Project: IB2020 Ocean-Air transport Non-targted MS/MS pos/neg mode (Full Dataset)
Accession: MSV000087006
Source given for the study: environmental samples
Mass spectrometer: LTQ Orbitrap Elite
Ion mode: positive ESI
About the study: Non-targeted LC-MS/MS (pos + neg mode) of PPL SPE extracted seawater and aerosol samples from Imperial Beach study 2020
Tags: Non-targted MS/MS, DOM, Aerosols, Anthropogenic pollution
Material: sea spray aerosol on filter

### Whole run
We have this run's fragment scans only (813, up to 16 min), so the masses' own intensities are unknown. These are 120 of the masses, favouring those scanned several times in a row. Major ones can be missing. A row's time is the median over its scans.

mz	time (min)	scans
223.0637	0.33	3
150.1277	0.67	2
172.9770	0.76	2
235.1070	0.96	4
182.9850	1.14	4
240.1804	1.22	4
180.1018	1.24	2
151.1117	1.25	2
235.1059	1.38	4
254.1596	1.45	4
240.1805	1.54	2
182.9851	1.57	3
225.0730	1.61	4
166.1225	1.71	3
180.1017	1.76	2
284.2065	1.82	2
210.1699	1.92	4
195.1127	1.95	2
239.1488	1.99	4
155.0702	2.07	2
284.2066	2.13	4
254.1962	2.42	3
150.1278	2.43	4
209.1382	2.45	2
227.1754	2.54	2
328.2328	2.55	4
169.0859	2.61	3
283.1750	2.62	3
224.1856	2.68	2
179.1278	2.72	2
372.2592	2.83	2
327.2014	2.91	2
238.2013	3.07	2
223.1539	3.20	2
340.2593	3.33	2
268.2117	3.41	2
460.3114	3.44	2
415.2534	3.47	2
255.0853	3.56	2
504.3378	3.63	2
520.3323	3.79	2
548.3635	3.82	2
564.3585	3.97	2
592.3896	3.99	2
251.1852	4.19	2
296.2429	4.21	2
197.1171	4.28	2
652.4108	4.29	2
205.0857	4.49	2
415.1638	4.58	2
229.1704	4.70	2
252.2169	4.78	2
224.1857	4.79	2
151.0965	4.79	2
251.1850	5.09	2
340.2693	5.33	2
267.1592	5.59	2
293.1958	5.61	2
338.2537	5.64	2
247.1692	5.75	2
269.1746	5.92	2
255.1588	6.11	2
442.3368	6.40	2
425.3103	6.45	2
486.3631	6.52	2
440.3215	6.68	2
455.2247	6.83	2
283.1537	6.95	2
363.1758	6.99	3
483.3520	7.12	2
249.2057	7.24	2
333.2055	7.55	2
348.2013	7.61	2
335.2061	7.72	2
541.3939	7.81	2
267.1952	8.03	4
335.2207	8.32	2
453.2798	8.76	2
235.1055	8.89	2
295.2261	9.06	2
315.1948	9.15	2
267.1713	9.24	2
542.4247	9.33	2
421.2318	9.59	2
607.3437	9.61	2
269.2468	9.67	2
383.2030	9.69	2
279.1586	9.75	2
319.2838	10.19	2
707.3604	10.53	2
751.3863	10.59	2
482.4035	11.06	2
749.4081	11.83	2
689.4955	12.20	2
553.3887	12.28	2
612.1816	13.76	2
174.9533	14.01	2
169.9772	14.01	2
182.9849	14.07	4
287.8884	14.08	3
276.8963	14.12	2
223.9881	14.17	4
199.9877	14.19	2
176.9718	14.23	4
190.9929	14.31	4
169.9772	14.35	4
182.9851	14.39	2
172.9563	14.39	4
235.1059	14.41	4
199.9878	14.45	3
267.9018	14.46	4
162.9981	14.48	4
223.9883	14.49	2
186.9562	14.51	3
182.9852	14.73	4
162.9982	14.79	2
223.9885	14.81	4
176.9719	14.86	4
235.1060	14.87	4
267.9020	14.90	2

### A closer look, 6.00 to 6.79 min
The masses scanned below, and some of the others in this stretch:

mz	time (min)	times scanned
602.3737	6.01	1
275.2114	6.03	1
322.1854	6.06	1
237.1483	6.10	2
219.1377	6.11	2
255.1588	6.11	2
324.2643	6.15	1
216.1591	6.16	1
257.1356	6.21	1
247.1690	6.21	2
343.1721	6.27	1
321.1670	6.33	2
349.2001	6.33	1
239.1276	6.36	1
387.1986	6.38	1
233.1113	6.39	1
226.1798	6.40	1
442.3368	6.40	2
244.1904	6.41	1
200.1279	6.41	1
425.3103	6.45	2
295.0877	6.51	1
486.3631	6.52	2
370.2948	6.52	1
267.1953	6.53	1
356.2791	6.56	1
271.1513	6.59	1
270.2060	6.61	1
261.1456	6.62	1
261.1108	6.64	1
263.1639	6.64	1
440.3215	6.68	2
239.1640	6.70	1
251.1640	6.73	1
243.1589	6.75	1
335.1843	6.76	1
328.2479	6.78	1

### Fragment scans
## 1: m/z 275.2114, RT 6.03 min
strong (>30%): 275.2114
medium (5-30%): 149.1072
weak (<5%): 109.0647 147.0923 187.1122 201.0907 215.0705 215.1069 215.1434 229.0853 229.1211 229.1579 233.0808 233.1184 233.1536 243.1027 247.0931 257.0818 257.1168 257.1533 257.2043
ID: C17H27N2O+; most likely C17H26N2O as [M+H]+. No structure assigned.

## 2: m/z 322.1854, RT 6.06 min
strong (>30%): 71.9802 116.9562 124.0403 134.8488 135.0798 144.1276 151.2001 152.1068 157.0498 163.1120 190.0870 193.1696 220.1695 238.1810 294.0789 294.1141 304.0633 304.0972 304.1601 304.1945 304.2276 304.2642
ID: Tentative composition C14H28NO7+. A better scan would help confirm this.

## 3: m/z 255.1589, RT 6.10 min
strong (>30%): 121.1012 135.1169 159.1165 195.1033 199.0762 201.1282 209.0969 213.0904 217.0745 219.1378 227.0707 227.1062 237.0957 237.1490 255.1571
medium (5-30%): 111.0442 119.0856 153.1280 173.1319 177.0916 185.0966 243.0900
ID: Tentative composition C14H23O4+. A better scan would help confirm this.

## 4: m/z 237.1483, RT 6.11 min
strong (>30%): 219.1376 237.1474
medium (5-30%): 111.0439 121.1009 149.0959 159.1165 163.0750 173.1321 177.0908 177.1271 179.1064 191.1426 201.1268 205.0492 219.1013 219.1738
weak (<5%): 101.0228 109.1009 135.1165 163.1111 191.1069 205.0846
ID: C14H21O3+; most likely C14H20O3 as [M+H]+. No structure assigned. Confidence 0.72.
Peak formulas, by exact mass: 101.0228 C4H5O3+; 109.1009 C8H13+; 111.0439 C6H7O2+; 121.1009 C9H13+; 135.1165 C10H15+; 149.0959 C10H13O+ (loss of C4H8O2); 159.1165 C12H15+ (loss of C2H6O3); 163.0750 C10H11O2+ (loss of C4H10O); 163.1111 C11H15O+ (loss of C3H6O2); 173.1321 C13H17+ (loss of CH2O2 + H2O); 177.0908 C11H13O2+ (loss of C3H8O); 177.1271 C12H17O+ (loss of C2H4O2); 179.1064 C11H15O2+ (loss of C3H6O); 191.1069 C12H15O2+ (loss of C2H6O); 191.1426 C13H19O+ (loss of CH2O2); 201.1268 C14H17O+ (loss of 2 H2O); 219.1376 C14H19O2+ (loss of H2O); 237.1474 C14H21O3+ precursor

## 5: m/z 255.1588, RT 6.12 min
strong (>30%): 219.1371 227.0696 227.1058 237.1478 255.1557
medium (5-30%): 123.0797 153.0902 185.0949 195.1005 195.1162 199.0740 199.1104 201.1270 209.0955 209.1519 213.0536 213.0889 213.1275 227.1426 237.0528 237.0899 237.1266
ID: Ion formula C14H23O4+; adduct and structure open. A better scan would help confirm this.

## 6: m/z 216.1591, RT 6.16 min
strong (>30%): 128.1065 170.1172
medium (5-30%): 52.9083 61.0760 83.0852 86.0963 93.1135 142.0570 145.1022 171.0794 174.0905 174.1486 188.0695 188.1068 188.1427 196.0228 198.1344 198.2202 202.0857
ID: Likely Ethyl 3-(N-butylacetamido)propionate, CCCCN(CCC(=O)OCC)C(C)=O (C11H21NO3, [M+H]+). A better scan would help confirm this. Confidence 0.81.
Possible structures for C11H21NO3 [M+H]+ (probability): Ethyl 3-(N-butylacetamido)propionate, CCCCN(CCC(=O)OCC)C(C)=O: 81%; not listed: 19%
Peak formulas, by exact mass: 83.0852 C6H11+; 86.0963 C5H12N+; 128.1065 C7H14NO+ from *CN(CCCC)C(C)=O; 170.1172 C9H16NO2+ (loss of C2H6O); 174.1486 C9H20NO2+ (loss of C2H2O)

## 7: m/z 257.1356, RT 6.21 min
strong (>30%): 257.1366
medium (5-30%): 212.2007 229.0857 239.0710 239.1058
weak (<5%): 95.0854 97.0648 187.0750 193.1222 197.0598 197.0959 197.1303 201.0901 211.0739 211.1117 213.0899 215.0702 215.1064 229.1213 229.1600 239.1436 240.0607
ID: Ion formula C11H22NaO5+; adduct and structure open. Another ion of the same compound would help confirm this.

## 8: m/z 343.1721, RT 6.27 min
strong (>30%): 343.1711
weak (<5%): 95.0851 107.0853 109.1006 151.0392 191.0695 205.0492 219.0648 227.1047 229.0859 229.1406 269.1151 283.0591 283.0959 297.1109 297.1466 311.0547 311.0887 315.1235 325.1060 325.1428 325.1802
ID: Tentative composition C15H28NaO7+. Another ion of the same compound would help confirm this.

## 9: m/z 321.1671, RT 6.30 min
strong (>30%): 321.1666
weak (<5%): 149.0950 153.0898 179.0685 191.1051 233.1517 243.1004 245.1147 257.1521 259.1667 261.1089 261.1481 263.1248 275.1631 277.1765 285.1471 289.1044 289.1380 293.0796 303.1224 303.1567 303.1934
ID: Tentative composition C16H26NaO5+. Confidence 0.59.
Peak formulas, by exact mass: 149.0950 C10H13O+; 153.0898 C9H13O2+; 245.1147 C13H18NaO3+ (loss of C3H8O2); 259.1667 C15H24NaO2+ (loss of CH2O3); 261.1089 C13H18NaO4+ (loss of C3H8O); 261.1481 C16H21O3+; 263.1248 C13H20NaO4+ (loss of C3H6O); 277.1765 C15H26NaO3+ (loss of CO2); 303.1567 C16H24NaO4+ (loss of H2O); 321.1666 C16H26NaO5+ precursor

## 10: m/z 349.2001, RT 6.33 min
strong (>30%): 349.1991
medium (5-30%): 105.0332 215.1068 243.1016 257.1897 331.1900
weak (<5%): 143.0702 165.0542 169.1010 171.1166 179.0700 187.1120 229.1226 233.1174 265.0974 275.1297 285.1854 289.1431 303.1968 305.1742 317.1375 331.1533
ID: C20H29O5+; most likely C20H28O5 as [M+H]+. No structure assigned. Confidence 0.86.
Peak formulas, by exact mass: 105.0332 C7H5O+; 143.0702 C7H11O3+; 165.0542 C9H9O3+; 169.1010 C13H13+; 171.1166 C13H15+; 179.0700 C10H11O3+; 187.1120 C13H15O+; 215.1068 C14H15O2+; 229.1226 C15H17O2+; 233.1174 C14H17O3+; 257.1897 C18H25O+ (loss of C2H4O4); 289.1431 C17H21O4+ (loss of C3H8O); 305.1742 C18H25O4+ (loss of C2H4O); 331.1900 C20H27O4+ (loss of H2O); 349.1991 C20H29O5+ precursor

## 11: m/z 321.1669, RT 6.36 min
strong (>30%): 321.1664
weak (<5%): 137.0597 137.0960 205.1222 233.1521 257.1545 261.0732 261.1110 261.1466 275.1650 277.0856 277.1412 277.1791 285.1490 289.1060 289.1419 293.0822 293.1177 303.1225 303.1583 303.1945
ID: Tentative composition C16H26NaO5+. A better scan would help confirm this.

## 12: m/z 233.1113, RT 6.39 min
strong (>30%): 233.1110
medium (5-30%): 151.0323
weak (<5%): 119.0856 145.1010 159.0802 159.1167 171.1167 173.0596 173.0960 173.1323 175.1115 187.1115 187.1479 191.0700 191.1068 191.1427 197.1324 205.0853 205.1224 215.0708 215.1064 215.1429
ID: C13H17N2S+; most likely C13H16N2S as [M+H]+. No structure assigned. A better scan would help confirm this. Confidence 0.86.
Possible structures for C13H16N2S [M+H]+ (probability): N-Cyclohexyl-1,3-benzothiazol-2-amine, c1ccc2sc(NC3CCCCC3)nc2c1: 27%; not listed: 73%
Peak formulas, by exact mass: 145.1010 C11H13+ (loss of C2H4N2S); 151.0323 C7H7N2S+ (loss of C6H10); 159.1167 C12H15+ (loss of CH2N2S); 171.1167 C13H15+ (loss of H2N2S); 173.1323 C13H17+ (loss of N2S); 233.1110 C13H17N2S+ precursor

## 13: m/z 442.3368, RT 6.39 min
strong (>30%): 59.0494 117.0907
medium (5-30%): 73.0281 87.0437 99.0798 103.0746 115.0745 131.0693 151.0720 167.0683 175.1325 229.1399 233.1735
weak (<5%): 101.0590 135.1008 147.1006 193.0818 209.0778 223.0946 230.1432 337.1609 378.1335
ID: Likely PPG (7), CC(O)COC(C)COC(C)COC(C)COC(C)COC(C)COC(C)CO (C21H44O8, [M+NH4]+). Confidence 0.82.
Possible structures for C21H44O8 [M+NH4]+ (probability): PPG (7), CC(O)COC(C)COC(C)COC(C)COC(C)COC(C)COC(C)CO: 82%; not listed: 18%
Peak formulas, by exact mass: 59.0494 C3H7O+; 73.0281 C3H5O2+; 87.0437 C4H7O2+; 99.0798 C6H11O+; 101.0590 C5H9O2+; 103.0746 C5H11O2+ from *C(C)OCC(C)O; 115.0745 C6H11O2+; 117.0907 C6H13O2+; 131.0693 C6H11O3+; 135.1008 C6H15O3+; 175.1325 C9H19O3+; 233.1735 C12H25O4+

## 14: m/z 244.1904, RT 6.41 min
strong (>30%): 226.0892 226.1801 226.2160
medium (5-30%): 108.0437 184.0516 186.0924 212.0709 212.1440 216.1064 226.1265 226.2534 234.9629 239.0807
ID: Ion formula C13H26NO3+; adduct and structure open. A better scan would help confirm this.

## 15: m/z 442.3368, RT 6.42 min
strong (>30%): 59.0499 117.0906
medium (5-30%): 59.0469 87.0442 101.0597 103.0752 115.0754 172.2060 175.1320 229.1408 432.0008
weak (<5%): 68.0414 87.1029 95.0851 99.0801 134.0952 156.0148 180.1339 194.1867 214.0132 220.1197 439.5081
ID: [M+NH4]+ of C21H44O8; probably PPG (7), CC(O)COC(C)COC(C)COC(C)COC(C)COC(C)COC(C)CO or a near isomer. Confidence 0.87.
Possible structures for C21H44O8 [M+NH4]+ (probability): PPG (7), CC(O)COC(C)COC(C)COC(C)COC(C)COC(C)COC(C)CO: 48%; CC(O)COCC(C)OCC(C)OCC(C)OCC(C)OCC(C)OCC(C)O: 6%; not listed: 46%
Peak formulas, by exact mass: 59.0499 C3H7O+; 87.0442 C4H7O2+; 95.0851 C7H11+; 99.0801 C6H11O+; 101.0597 C5H9O2+; 103.0752 C5H11O2+; 115.0754 C6H11O2+; 117.0906 C6H13O2+; 172.2060 C11H26N+; 175.1320 C9H19O3+

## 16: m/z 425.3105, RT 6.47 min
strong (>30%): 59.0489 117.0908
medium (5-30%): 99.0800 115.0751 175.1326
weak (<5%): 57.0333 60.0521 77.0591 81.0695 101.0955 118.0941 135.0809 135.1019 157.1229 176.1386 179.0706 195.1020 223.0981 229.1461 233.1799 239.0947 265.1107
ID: Comes out with scan 13, and together they fit one molecule, C21H44O8, as [M+NH4]+ there and [M+H]+ here. Putatively PPG (7) (C21H44O8, [M+H]+): CC(O)COC(C)COC(C)COC(C)COC(C)COC(C)COC(C)CO.
Peak formulas, by exact mass: 57.0333 C3H5O+; 59.0489 C3H7O+; 99.0800 C6H11O+; 115.0751 C6H11O2+; 117.0908 C6H13O2+; 175.1326 C9H19O3+

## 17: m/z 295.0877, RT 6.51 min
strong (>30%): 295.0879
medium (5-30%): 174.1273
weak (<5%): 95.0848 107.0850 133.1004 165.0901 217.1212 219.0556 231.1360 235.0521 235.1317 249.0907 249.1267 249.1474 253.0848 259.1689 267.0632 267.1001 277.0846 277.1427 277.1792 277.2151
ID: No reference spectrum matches. Formula: undetermined. Fragments with one fitting formula: 95.0848 C7H11+.

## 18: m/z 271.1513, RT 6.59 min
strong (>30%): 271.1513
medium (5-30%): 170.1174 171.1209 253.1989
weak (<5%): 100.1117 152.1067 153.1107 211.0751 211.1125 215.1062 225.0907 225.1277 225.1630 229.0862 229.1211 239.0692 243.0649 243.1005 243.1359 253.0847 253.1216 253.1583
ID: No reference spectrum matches. Formula: undetermined. Fragments with one fitting formula: 152.1067 C9H14NO+, 100.1117 C6H14N+.

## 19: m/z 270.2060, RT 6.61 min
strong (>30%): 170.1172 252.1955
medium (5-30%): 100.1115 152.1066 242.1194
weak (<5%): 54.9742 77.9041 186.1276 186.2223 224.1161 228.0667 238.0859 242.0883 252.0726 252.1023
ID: C15H28NO3+; most likely C15H27NO3 as [M+H]+. No structure assigned. Confidence 0.94.
Peak formulas, by exact mass: 100.1115 C6H14N+; 152.1066 C9H14NO+; 170.1172 C9H16NO2+; 252.1955 C15H26NO2+ (loss of H2O)

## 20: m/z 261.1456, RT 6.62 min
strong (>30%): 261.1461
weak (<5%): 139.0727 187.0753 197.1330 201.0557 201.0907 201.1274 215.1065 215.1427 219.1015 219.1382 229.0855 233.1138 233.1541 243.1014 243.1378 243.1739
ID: Tentative composition C14H22NaO3+.

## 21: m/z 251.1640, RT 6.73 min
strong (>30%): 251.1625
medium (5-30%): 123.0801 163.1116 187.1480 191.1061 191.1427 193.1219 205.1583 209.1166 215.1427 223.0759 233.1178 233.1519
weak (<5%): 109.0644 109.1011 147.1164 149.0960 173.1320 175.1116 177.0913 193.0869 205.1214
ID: C15H23O3+; most likely C15H22O3 as [M+H]+. No structure assigned. Confidence 0.91.
Peak formulas, by exact mass: 109.0644 C7H9O+; 109.1011 C8H13+; 123.0801 C8H11O+; 147.1164 C11H15+; 149.0960 C10H13O+; 163.1116 C11H15O+ (loss of C4H8O2); 173.1320 C13H17+ (loss of C2H6O3); 175.1116 C12H15O+ (loss of C3H8O2); 177.0913 C11H13O2+ (loss of C4H10O); 187.1480 C14H19+ (loss of CH2O2 + H2O); 191.1061 C12H15O2+ (loss of C3H8O); 191.1427 C13H19O+ (loss of C2H4O2); 193.1219 C12H17O2+ (loss of C3H6O); 205.1214 C13H17O2+ (loss of C2H6O); 205.1583 C14H21O+ (loss of CH2O2); 209.1166 C12H17O3+ (loss of C3H6); 215.1427 C15H19O+ (loss of 2 H2O); 251.1625 C15H23O3+ precursor

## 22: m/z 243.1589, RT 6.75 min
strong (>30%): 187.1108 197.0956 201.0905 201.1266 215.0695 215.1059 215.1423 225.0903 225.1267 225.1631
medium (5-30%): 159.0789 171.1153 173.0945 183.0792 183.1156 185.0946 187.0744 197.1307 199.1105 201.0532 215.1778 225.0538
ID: Tentative composition C13H23O4+. Another ion of the same compound would help confirm this.

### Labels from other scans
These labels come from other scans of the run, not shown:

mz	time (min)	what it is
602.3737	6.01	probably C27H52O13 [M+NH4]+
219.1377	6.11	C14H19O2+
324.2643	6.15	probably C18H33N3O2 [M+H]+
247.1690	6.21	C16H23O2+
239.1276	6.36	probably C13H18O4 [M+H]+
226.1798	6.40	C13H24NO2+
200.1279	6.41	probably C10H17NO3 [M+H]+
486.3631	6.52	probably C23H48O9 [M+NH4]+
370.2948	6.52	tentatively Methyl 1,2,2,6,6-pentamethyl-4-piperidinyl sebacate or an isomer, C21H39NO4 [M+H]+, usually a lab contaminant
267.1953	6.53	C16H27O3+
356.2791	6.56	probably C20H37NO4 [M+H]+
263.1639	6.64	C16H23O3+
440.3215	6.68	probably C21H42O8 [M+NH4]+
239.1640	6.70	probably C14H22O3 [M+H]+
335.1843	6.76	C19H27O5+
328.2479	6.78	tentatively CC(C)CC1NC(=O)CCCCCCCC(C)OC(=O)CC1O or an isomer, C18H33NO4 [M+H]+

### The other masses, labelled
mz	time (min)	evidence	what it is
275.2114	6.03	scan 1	probably C17H26N2O [M+H]+
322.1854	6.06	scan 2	tentatively C14H28NO7+
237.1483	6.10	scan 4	probably C14H20O3 [M+H]+
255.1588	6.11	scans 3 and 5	tentatively C14H23O4+
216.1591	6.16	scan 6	likely Ethyl 3-(N-butylacetamido)propionate, C11H21NO3 [M+H]+
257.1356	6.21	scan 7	probably C11H22NaO5+
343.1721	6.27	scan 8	tentatively C15H28NaO7+
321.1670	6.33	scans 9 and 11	tentatively C16H26NaO5+
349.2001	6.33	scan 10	probably C20H28O5 [M+H]+
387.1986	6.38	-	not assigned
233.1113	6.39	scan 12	probably C13H16N2S [M+H]+
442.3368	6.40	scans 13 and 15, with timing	probably [M+NH4]+ of the molecule that gives 425.3103 (putatively PPG (7)), usually a lab contaminant
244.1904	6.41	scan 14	probably C13H26NO3+
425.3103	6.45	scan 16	putatively PPG (7), C21H44O8 [M+H]+, usually a lab contaminant
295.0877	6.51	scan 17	not assigned
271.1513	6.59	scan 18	not assigned
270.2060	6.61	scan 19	probably C15H27NO3 [M+H]+
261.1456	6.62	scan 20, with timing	probably [M+Na]+ of the molecule that gives 239.1640 (C14H22O3)
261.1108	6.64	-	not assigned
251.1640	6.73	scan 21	probably C15H22O3 [M+H]+
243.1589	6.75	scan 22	tentatively C13H23O4+

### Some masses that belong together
- At 6.45 min, 2 masses probably come from one molecule, putatively PPG (7) (C21H44O8), usually a lab contaminant: 425.3103 [M+H]+ and 442.3368 [M+NH4]+.
- At 6.70 min, 2 masses probably come from one molecule, C14H22O3: 239.1640 [M+H]+ and 261.1456 [M+Na]+.